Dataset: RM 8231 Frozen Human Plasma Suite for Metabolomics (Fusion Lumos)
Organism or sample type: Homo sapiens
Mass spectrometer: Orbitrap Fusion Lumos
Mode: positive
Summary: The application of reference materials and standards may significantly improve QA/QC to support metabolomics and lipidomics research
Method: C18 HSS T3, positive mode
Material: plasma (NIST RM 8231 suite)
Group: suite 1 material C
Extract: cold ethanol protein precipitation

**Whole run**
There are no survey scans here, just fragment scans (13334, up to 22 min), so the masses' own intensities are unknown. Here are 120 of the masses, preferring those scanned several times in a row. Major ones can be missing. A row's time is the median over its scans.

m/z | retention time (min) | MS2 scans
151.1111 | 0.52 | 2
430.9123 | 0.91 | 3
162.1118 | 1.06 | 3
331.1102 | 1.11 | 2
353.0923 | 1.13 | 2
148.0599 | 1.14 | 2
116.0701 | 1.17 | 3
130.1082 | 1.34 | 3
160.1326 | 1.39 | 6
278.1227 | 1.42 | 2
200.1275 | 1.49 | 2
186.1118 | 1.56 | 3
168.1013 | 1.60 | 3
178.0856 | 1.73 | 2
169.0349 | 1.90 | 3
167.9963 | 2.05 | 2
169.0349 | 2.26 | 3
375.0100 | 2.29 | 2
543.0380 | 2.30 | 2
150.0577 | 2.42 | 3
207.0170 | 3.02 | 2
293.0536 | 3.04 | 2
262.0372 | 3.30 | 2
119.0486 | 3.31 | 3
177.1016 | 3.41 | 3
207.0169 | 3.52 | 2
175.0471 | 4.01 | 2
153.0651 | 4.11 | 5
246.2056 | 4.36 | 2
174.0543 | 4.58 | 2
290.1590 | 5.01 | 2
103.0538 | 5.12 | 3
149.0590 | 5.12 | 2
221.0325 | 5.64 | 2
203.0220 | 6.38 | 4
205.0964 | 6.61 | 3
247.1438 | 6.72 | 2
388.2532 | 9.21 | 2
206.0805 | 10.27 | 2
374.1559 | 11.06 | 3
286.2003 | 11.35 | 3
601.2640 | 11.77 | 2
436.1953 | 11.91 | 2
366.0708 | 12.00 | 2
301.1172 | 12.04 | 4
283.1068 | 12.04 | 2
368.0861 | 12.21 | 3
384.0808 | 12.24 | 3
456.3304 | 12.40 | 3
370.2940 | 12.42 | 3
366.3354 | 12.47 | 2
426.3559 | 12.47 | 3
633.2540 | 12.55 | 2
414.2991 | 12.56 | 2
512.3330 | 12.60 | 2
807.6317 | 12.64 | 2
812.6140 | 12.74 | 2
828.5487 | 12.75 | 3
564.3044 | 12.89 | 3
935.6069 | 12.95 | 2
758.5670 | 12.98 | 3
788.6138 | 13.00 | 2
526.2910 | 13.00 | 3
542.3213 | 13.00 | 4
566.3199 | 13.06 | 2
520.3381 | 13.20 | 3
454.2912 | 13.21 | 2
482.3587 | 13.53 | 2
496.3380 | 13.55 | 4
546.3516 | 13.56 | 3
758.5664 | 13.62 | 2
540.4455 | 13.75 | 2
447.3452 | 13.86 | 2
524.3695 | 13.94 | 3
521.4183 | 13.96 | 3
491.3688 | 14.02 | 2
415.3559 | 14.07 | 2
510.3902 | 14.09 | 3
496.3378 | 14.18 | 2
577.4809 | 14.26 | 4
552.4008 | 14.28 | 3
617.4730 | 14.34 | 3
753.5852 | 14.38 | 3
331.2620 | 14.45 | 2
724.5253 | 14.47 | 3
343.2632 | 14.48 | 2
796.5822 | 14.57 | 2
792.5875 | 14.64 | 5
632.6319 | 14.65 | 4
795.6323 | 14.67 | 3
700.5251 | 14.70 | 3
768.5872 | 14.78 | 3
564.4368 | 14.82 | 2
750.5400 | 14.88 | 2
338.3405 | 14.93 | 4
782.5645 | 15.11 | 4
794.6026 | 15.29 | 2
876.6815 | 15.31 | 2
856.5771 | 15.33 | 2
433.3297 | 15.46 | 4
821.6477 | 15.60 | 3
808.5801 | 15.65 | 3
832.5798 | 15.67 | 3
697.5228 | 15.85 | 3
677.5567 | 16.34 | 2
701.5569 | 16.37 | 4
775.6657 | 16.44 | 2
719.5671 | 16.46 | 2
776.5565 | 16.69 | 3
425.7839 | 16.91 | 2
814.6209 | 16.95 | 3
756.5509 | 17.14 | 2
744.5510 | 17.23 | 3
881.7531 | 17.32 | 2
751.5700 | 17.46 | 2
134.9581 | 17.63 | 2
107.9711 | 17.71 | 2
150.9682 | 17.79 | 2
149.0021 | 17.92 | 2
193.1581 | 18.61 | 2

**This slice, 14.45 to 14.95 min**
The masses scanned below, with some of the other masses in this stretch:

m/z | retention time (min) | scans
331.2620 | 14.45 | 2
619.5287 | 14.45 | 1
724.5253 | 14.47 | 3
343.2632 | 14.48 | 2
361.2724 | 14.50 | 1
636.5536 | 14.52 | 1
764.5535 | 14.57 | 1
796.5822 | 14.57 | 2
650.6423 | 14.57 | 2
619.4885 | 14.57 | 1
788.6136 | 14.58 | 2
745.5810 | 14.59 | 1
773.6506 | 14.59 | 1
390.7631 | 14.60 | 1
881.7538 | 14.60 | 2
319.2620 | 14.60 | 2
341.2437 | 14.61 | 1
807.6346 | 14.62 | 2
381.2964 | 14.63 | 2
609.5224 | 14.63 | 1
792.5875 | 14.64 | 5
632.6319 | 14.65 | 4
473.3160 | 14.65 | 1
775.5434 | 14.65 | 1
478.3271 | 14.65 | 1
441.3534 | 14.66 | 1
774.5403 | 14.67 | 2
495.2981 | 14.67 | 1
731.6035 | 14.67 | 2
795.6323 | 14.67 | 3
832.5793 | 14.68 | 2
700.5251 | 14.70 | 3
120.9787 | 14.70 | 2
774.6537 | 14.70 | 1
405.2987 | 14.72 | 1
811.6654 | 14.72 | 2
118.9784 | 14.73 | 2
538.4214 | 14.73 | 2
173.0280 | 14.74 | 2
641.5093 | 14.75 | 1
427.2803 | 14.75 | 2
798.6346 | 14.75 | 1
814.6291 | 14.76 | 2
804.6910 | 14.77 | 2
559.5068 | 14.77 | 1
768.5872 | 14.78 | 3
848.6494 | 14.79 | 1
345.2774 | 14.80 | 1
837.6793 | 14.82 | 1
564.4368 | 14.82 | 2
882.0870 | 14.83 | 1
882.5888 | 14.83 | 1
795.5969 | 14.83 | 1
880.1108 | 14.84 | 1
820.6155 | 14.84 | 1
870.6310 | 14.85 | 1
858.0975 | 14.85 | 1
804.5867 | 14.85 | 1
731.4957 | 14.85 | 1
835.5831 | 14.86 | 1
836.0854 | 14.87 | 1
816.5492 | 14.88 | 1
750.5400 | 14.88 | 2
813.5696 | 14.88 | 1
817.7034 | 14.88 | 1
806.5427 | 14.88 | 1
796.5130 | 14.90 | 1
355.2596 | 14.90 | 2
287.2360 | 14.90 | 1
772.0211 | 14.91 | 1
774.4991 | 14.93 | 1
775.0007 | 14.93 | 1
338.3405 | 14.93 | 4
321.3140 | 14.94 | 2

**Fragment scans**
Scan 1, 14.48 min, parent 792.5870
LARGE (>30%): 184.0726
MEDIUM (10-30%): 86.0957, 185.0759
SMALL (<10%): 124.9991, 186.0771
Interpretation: Probably PC O-38:6, C46H82NO7P, as [M+H]+. (p = 0.88).
Peak formulas, by exact mass: m/z 86.0957 C5H12N+; m/z 124.9991 C2H6O4P+; m/z 184.0726 C5H15NO4P+

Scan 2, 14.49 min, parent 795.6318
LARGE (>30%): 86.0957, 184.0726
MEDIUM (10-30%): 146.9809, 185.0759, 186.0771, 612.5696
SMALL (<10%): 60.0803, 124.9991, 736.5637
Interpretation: Tentative composition C44H89N2NaO6P+. A better scan would help confirm this. (p = 0.83).
Peak formulas, by exact mass: m/z 60.0803 C3H10N+; m/z 86.0957 C5H12N+; m/z 146.9809 C2H5NaO4P+

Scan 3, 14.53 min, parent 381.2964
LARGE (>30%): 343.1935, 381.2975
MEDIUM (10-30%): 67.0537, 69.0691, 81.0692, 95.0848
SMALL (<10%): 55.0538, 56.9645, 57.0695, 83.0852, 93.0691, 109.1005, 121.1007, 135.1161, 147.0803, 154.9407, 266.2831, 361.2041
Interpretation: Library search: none. Formula: undetermined. By mass alone: 135.1161 C10H15+, 121.1007 C9H13+, 109.1005 C8H13+, 95.0848 C7H11+, 93.0691 C7H9+, 83.0852 C6H11+, 81.0692 C6H9+, 69.0691 C5H9+, 67.0537 C5H7+, 57.0695 C4H9+, 55.0538 C4H7+.

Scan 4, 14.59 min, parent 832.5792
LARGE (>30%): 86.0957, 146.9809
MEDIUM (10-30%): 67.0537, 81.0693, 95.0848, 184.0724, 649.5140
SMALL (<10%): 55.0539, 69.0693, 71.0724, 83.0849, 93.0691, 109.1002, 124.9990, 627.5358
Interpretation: C46H84NNaO8P+; most likely C46H84NO8P as [M+Na]+. No structure assigned. (p = 0.83).
Peak formulas, by exact mass: m/z 55.0539 C4H7+; m/z 67.0537 C5H7+; m/z 69.0693 C5H9+; m/z 81.0693 C6H9+; m/z 83.0849 C6H11+; m/z 86.0957 C5H12N+; m/z 93.0691 C7H9+; m/z 95.0848 C7H11+; m/z 109.1002 C8H13+; m/z 146.9809 C2H5NaO4P+

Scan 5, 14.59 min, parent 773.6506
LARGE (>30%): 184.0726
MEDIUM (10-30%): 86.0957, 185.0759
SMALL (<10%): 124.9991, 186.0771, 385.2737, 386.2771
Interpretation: Fragments are those of a sphingomyelin. Mass fits SM 39:1;O2, C44H89N2O6P, as [M+H]+.
Peak formulas, by exact mass: m/z 86.0957 C5H12N+; m/z 124.9991 C2H6O4P+; m/z 184.0726 C5H15NO4P+

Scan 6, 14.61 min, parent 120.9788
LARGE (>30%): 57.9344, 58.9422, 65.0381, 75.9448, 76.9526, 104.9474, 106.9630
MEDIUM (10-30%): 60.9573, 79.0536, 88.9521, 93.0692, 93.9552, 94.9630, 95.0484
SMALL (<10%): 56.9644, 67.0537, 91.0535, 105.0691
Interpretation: Reads as inorganic or metal-containing ion. (p = 0.80)

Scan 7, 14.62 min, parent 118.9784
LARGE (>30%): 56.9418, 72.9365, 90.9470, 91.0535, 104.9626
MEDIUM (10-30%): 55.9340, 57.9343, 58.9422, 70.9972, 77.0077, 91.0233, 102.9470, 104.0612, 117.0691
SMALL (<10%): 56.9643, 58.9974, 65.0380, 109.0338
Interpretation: Likely iron adduct ion: FeC2H7O2+. (p = 0.97)

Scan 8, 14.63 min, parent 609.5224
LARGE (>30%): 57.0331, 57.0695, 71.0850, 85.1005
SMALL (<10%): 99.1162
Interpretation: Tentative composition C41H69O3+. This ion alone may not settle the call. (p = 0.72).
Peak formulas, by exact mass: m/z 57.0331 C3H5O+; m/z 57.0695 C4H9+; m/z 71.0850 C5H11+; m/z 85.1005 C6H13+; m/z 99.1162 C7H15+

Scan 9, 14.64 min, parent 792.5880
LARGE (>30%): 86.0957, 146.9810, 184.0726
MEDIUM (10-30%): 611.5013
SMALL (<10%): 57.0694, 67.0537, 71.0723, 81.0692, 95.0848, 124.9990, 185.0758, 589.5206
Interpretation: Probably PC O-38:6, C46H82NO7P, as [M+H]+. (p = 0.90).
Peak formulas, by exact mass: m/z 57.0694 C4H9+; m/z 67.0537 C5H7+; m/z 81.0692 C6H9+; m/z 86.0957 C5H12N+; m/z 95.0848 C7H11+; m/z 124.9990 C2H6O4P+; m/z 184.0726 C5H15NO4P+

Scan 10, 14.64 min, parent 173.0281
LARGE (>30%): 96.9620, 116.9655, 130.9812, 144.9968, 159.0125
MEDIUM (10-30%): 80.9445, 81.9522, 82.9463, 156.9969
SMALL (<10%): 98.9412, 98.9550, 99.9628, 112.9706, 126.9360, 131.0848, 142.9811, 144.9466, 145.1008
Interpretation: Reads as inorganic or metal-containing ion. A better scan would help confirm this. (p = 0.78)

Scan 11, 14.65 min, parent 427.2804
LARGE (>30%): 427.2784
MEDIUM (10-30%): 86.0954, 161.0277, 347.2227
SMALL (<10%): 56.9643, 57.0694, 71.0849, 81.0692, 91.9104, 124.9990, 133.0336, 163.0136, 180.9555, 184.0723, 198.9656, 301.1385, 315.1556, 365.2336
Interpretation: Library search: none. Formula: undetermined. By mass alone: 86.0954 C5H12N+, 81.0692 C6H9+, 71.0849 C5H11+, 57.0694 C4H9+.

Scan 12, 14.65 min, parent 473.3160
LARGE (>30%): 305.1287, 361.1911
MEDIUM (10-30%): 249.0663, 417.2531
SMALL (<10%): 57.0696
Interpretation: C29H46O3P+; most likely C29H45O3P as [M+H]+. No structure assigned. (p = 0.92).
Peak formulas, by exact mass: m/z 57.0696 C4H9+; m/z 249.0663 C13H14O3P+; m/z 305.1287 C17H22O3P+; m/z 361.1911 C21H30O3P+; m/z 417.2531 C25H38O3P+
Ranked candidates for C29H45O3P [M+H]+: 25% CC(C)(C)c1ccc(OP(C)(=O)Oc2ccc(C(C)(C)C)cc2C(C)(C)C)c(C(C)(C)C)c1; 14% bis(2,4-ditert-butylphenyl) methyl phosphite, COP(Oc1ccc(C(C)(C)C)cc1C(C)(C)C)Oc1ccc(C(C)(C)C)cc1C(C)(C)C; 11% Cc1cc(C(C)(C)C)c(OP(O)Oc2ccc(C(C)(C)C)cc2C(C)(C)C)c(C(C)(C)C)c1; 50% other

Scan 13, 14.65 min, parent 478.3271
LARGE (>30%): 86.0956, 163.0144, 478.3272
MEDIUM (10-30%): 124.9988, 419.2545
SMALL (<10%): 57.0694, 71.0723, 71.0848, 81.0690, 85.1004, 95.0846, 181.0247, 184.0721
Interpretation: A weak lead: LPC 16:0, C24H50NO7P, [M+H-H2O]+. (p = 0.56).
Peak formulas, by exact mass: m/z 57.0694 C4H9+; m/z 71.0848 C5H11+; m/z 81.0690 C6H9+; m/z 85.1004 C6H13+; m/z 86.0956 C5H12N+; m/z 95.0846 C7H11+; m/z 124.9988 C2H6O4P+; m/z 163.0144 C5H8O4P+; m/z 181.0247 C5H10O5P+; m/z 184.0721 C5H15NO4P+; m/z 478.3272 C24H49NO6P+ (precursor)

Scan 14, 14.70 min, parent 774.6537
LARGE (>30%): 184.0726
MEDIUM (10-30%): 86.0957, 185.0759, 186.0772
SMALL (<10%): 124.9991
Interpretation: Probably SM 39:1;O2, C44H89N2O6P, as [M+H]+. What was isolated is the M+1 isotope of that ion. (p = 0.78)

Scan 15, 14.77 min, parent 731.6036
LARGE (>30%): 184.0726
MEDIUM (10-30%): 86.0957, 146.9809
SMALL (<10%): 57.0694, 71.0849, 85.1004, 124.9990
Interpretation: Ion formula C41H84N2O6P+; adduct and structure open. (p = 1.00).
Peak formulas, by exact mass: m/z 57.0694 C4H9+; m/z 71.0849 C5H11+; m/z 85.1004 C6H13+; m/z 86.0957 C5H12N+; m/z 124.9990 C2H6O4P+; m/z 184.0726 C5H15NO4P+

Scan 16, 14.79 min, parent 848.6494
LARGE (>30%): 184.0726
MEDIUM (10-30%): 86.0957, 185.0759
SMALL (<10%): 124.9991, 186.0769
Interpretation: ether phosphatidylcholine; PC O-42:6; C50H90NO7P; [M+H]+.
Peak formulas, by exact mass: m/z 86.0957 C5H12N+; m/z 124.9991 C2H6O4P+; m/z 184.0726 C5H15NO4P+

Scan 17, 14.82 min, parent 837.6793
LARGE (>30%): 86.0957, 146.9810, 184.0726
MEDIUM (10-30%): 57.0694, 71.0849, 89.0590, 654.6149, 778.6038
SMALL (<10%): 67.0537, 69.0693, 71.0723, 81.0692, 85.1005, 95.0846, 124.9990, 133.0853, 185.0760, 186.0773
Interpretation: Ion formula C47H95N2NaO6P+; adduct and structure open. This ion alone may not settle the call. (p = 0.94).
Peak formulas, by exact mass: m/z 57.0694 C4H9+; m/z 67.0537 C5H7+; m/z 69.0693 C5H9+; m/z 71.0849 C5H11+; m/z 81.0692 C6H9+; m/z 85.1005 C6H13+; m/z 86.0957 C5H12N+; m/z 95.0846 C7H11+; m/z 146.9810 C2H5NaO4P+; m/z 654.6149 C44H80NO2+; m/z 778.6038 C44H86NNaO6P+

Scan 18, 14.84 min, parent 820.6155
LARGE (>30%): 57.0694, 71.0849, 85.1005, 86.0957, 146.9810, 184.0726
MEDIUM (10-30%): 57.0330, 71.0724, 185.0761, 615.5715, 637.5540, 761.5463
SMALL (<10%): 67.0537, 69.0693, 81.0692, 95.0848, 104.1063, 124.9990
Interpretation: Tentative composition C48H87NO7P+. (p = 0.76).
Peak formulas, by exact mass: m/z 57.0330 C3H5O+; m/z 57.0694 C4H9+; m/z 67.0537 C5H7+; m/z 69.0693 C5H9+; m/z 71.0849 C5H11+; m/z 81.0692 C6H9+; m/z 85.1005 C6H13+; m/z 86.0957 C5H12N+; m/z 95.0848 C7H11+; m/z 104.1063 C5H14NO+; m/z 124.9990 C2H6O4P+; m/z 184.0726 C5H15NO4P+; m/z 615.5715 C44H73N+•; m/z 637.5540 C46H71N+•

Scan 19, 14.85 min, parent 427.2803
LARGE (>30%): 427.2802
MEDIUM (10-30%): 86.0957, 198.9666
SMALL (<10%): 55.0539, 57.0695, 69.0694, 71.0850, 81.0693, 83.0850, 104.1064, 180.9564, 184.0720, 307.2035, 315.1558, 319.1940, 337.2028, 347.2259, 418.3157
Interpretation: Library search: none. Formula: undetermined. By mass alone: 104.1064 C5H14NO+, 86.0957 C5H12N+, 83.0850 C6H11+, 81.0693 C6H9+, 71.0850 C5H11+, 69.0694 C5H9+, 57.0695 C4H9+, 55.0539 C4H7+.

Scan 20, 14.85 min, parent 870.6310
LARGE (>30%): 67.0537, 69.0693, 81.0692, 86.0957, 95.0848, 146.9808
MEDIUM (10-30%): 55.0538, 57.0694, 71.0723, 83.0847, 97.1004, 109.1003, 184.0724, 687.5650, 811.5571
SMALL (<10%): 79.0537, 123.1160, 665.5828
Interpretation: Comes out with scan 16, and together they fit one molecule, C50H90NO7P, as [M+H]+ there and [M+Na]+ here. Probably PC O-42:6, C50H90NO7P, as [M+Na]+. This ion alone may not settle the call. (p = 0.81).
Peak formulas, by exact mass: m/z 55.0538 C4H7+; m/z 57.0694 C4H9+; m/z 67.0537 C5H7+; m/z 69.0693 C5H9+; m/z 79.0537 C6H7+; m/z 81.0692 C6H9+; m/z 83.0847 C6H11+; m/z 86.0957 C5H12N+; m/z 95.0848 C7H11+; m/z 97.1004 C7H13+; m/z 109.1003 C8H13+; m/z 123.1160 C9H15+; m/z 146.9808 C2H5NaO4P+; m/z 665.5828 C45H77O3+; m/z 811.5571 C47H81NaO7P+

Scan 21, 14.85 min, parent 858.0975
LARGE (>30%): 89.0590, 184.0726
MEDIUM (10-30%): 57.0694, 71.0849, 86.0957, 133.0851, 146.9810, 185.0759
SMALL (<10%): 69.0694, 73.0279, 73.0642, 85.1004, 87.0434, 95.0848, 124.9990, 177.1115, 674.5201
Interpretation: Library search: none. Formula: undetermined. By mass alone: 133.0851 C6H13O3+, 95.0848 C7H11+, 89.0590 C4H9O2+, 87.0434 C4H7O2+, 86.0957 C5H12N+, 85.1004 C6H13+, 73.0279 C3H5O2+, 71.0849 C5H11+, 57.0694 C4H9+.

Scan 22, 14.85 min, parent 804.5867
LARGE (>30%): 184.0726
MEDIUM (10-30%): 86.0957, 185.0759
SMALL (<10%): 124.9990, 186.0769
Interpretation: Tentative composition C47H83NO7P+. (p = 0.58).
Peak formulas, by exact mass: m/z 86.0957 C5H12N+; m/z 124.9990 C2H6O4P+; m/z 184.0726 C5H15NO4P+

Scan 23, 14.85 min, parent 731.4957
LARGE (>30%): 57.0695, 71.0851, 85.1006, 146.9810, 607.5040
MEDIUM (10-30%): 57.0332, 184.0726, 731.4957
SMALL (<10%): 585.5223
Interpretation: Tentative composition C41H73NaO7P+. This ion alone may not settle the call. (p = 0.88).
Peak formulas, by exact mass: m/z 57.0332 C3H5O+; m/z 57.0695 C4H9+; m/z 71.0851 C5H11+; m/z 85.1006 C6H13+; m/z 146.9810 C2H5NaO4P+; m/z 731.4957 C41H73NaO7P+ (precursor)

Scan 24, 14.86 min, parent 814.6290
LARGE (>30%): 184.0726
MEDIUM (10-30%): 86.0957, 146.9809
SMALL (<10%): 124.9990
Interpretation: C46H89NO8P+; most likely C46H88NO8P as [M+H]+. No structure assigned. (p = 0.96). Likely class: Glycerophospholipids.
Peak formulas, by exact mass: m/z 86.0957 C5H12N+; m/z 124.9990 C2H6O4P+; m/z 184.0726 C5H15NO4P+

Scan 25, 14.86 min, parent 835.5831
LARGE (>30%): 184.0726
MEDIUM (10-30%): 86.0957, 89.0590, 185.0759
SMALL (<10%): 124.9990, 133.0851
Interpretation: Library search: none. Formula: undetermined. By mass alone: 133.0851 C6H13O3+, 89.0590 C4H9O2+, 86.0957 C5H12N+.

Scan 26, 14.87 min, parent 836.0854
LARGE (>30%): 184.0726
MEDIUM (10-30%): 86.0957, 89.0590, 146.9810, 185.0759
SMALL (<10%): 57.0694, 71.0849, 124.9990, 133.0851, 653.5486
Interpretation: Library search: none. Formula: undetermined. By mass alone: 133.0851 C6H13O3+, 89.0590 C4H9O2+, 86.0957 C5H12N+, 57.0694 C4H9+.

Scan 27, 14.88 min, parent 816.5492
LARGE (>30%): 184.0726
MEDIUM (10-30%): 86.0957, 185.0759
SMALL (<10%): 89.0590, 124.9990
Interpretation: Formula only (level 4): ion C47H79NO8P+; adduct uncertain.
Peak formulas, by exact mass: m/z 86.0957 C5H12N+; m/z 124.9990 C2H6O4P+; m/z 184.0726 C5H15NO4P+

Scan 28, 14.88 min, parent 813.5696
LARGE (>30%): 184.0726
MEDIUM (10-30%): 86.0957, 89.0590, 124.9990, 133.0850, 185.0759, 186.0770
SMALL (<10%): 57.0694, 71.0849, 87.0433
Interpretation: Tentative composition C42H83N2NaO9P+. This ion alone may not settle the call. (p = 0.58).
Peak formulas, by exact mass: m/z 57.0694 C4H9+; m/z 71.0849 C5H11+; m/z 86.0957 C5H12N+; m/z 87.0433 C4H7O2+

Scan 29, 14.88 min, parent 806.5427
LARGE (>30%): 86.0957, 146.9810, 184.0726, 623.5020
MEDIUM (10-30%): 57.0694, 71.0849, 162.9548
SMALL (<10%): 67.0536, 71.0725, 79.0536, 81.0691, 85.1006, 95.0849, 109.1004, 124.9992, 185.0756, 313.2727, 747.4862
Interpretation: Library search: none. Formula: undetermined. By mass alone: 109.1004 C8H13+, 95.0849 C7H11+, 86.0957 C5H12N+, 85.1006 C6H13+, 81.0691 C6H9+, 79.0536 C6H7+, 71.0849 C5H11+, 67.0536 C5H7+, 57.0694 C4H9+.

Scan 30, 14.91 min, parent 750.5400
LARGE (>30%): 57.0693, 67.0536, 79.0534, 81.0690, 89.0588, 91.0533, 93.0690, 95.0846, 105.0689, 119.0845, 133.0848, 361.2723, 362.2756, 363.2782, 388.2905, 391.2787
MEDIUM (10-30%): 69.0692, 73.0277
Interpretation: Tentative composition C43H77NO7P+. (p = 0.71).
Peak formulas, by exact mass: m/z 57.0693 C4H9+; m/z 67.0536 C5H7+; m/z 69.0692 C5H9+; m/z 73.0277 C3H5O2+; m/z 79.0534 C6H7+; m/z 81.0690 C6H9+; m/z 91.0533 C7H7+; m/z 93.0690 C7H9+; m/z 95.0846 C7H11+; m/z 105.0689 C8H9+; m/z 119.0845 C9H11+; m/z 361.2723 C23H37O3+

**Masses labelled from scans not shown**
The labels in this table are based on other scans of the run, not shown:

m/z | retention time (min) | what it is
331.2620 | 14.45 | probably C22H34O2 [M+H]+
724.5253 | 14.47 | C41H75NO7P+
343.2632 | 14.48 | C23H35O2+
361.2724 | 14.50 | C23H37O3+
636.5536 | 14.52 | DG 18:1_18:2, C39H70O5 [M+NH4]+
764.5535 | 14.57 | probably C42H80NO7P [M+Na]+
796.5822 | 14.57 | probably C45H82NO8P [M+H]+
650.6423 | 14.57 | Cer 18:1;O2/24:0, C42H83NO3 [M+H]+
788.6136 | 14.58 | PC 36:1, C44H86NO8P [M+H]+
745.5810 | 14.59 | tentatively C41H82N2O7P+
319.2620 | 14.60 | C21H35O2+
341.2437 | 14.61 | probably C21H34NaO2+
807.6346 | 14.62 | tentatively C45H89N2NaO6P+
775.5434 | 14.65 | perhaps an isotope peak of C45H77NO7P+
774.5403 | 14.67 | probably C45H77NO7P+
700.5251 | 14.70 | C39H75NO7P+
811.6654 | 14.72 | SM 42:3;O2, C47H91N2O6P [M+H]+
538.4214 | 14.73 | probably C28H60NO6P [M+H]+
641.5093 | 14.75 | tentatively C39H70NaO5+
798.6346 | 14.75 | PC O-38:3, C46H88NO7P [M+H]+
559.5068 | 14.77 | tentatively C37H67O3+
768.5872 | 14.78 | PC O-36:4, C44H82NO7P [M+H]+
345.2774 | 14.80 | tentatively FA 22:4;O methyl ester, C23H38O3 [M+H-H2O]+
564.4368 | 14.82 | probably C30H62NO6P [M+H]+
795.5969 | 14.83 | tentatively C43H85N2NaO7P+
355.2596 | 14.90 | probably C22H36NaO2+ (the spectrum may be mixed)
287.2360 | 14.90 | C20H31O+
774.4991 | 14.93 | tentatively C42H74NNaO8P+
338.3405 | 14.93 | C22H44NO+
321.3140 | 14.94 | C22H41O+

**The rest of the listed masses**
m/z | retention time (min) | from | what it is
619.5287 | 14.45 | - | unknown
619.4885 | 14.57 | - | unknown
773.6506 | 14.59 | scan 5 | SM 39:1;O2, C44H89N2O6P [M+H]+
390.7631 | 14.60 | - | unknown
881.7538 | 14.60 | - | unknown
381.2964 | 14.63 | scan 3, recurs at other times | unknown (perhaps background, or a peak's tail)
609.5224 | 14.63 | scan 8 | tentatively C41H69O3+
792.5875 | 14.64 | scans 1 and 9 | likely PC O-38:6, C46H82NO7P [M+H]+
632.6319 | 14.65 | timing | probably [M+H-H2O]+ of the molecule that gives 650.6423 (Cer 18:1;O2/24:0)
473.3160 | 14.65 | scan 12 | probably C29H45O3P [M+H]+
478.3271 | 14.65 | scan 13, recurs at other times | tentatively LPC 16:0, C24H50NO7P [M+H-H2O]+ (perhaps background, or a peak's tail)
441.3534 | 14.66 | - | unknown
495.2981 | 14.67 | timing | probably [M+Na]+ of the molecule that gives 473.3160 (C29H45O3P)
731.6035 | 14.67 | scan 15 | C41H84N2O6P+
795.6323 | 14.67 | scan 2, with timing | probably [M+Na]+ of the molecule that gives 773.6506 (SM 39:1;O2)
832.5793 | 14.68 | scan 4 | probably C46H84NO8P [M+Na]+
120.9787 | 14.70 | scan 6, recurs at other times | probably an inorganic or metal-containing ion (perhaps background, or a peak's tail)
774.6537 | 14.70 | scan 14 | perhaps an isotope peak of C44H90N2O6P+
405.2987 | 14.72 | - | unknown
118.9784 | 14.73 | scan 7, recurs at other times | probably an iron adduct ion (perhaps background, or a peak's tail)
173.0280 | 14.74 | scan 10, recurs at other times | probably an inorganic or metal-containing ion (perhaps background, or a peak's tail)
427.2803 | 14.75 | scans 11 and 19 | unknown
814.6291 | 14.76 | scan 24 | probably C46H88NO8P [M+H]+
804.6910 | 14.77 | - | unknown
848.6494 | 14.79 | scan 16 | PC O-42:6, C50H90NO7P [M+H]+
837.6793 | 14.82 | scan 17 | probably C47H95N2NaO6P+
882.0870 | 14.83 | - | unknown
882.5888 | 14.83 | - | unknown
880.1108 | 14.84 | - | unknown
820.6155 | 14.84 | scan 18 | tentatively C48H87NO7P+
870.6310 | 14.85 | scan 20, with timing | probably [M+Na]+ of the molecule that gives 848.6494 (PC O-42:6)
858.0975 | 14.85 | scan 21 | unknown
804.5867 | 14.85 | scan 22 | tentatively C47H83NO7P+
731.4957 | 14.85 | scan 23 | tentatively C41H73NaO7P+
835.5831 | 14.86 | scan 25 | unknown
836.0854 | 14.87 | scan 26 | unknown
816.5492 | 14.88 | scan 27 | C47H79NO8P+
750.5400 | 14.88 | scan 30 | tentatively C43H77NO7P+
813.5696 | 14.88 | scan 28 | tentatively C42H83N2NaO9P+
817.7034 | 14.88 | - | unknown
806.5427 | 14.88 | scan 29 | unknown
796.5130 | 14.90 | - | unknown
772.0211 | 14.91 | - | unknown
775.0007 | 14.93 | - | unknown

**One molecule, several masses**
- At 14.57 min, 2 masses probably come from one molecule, Cer 18:1;O2/24:0 (C42H83NO3): 650.6423 [M+H]+ and 632.6319 [M+H-H2O]+.
- At 14.59 min, 2 masses probably come from one molecule, SM 39:1;O2 (C44H89N2O6P): 773.6506 [M+H]+ and 795.6323 [M+Na]+.
- At 14.65 min, 2 masses probably come from one molecule, C29H45O3P: 473.3160 [M+H]+ and 495.2981 [M+Na]+.
- At 14.79 min, 2 masses probably come from one molecule, PC O-42:6 (C50H90NO7P): 848.6494 [M+H]+ and 870.6310 [M+Na]+.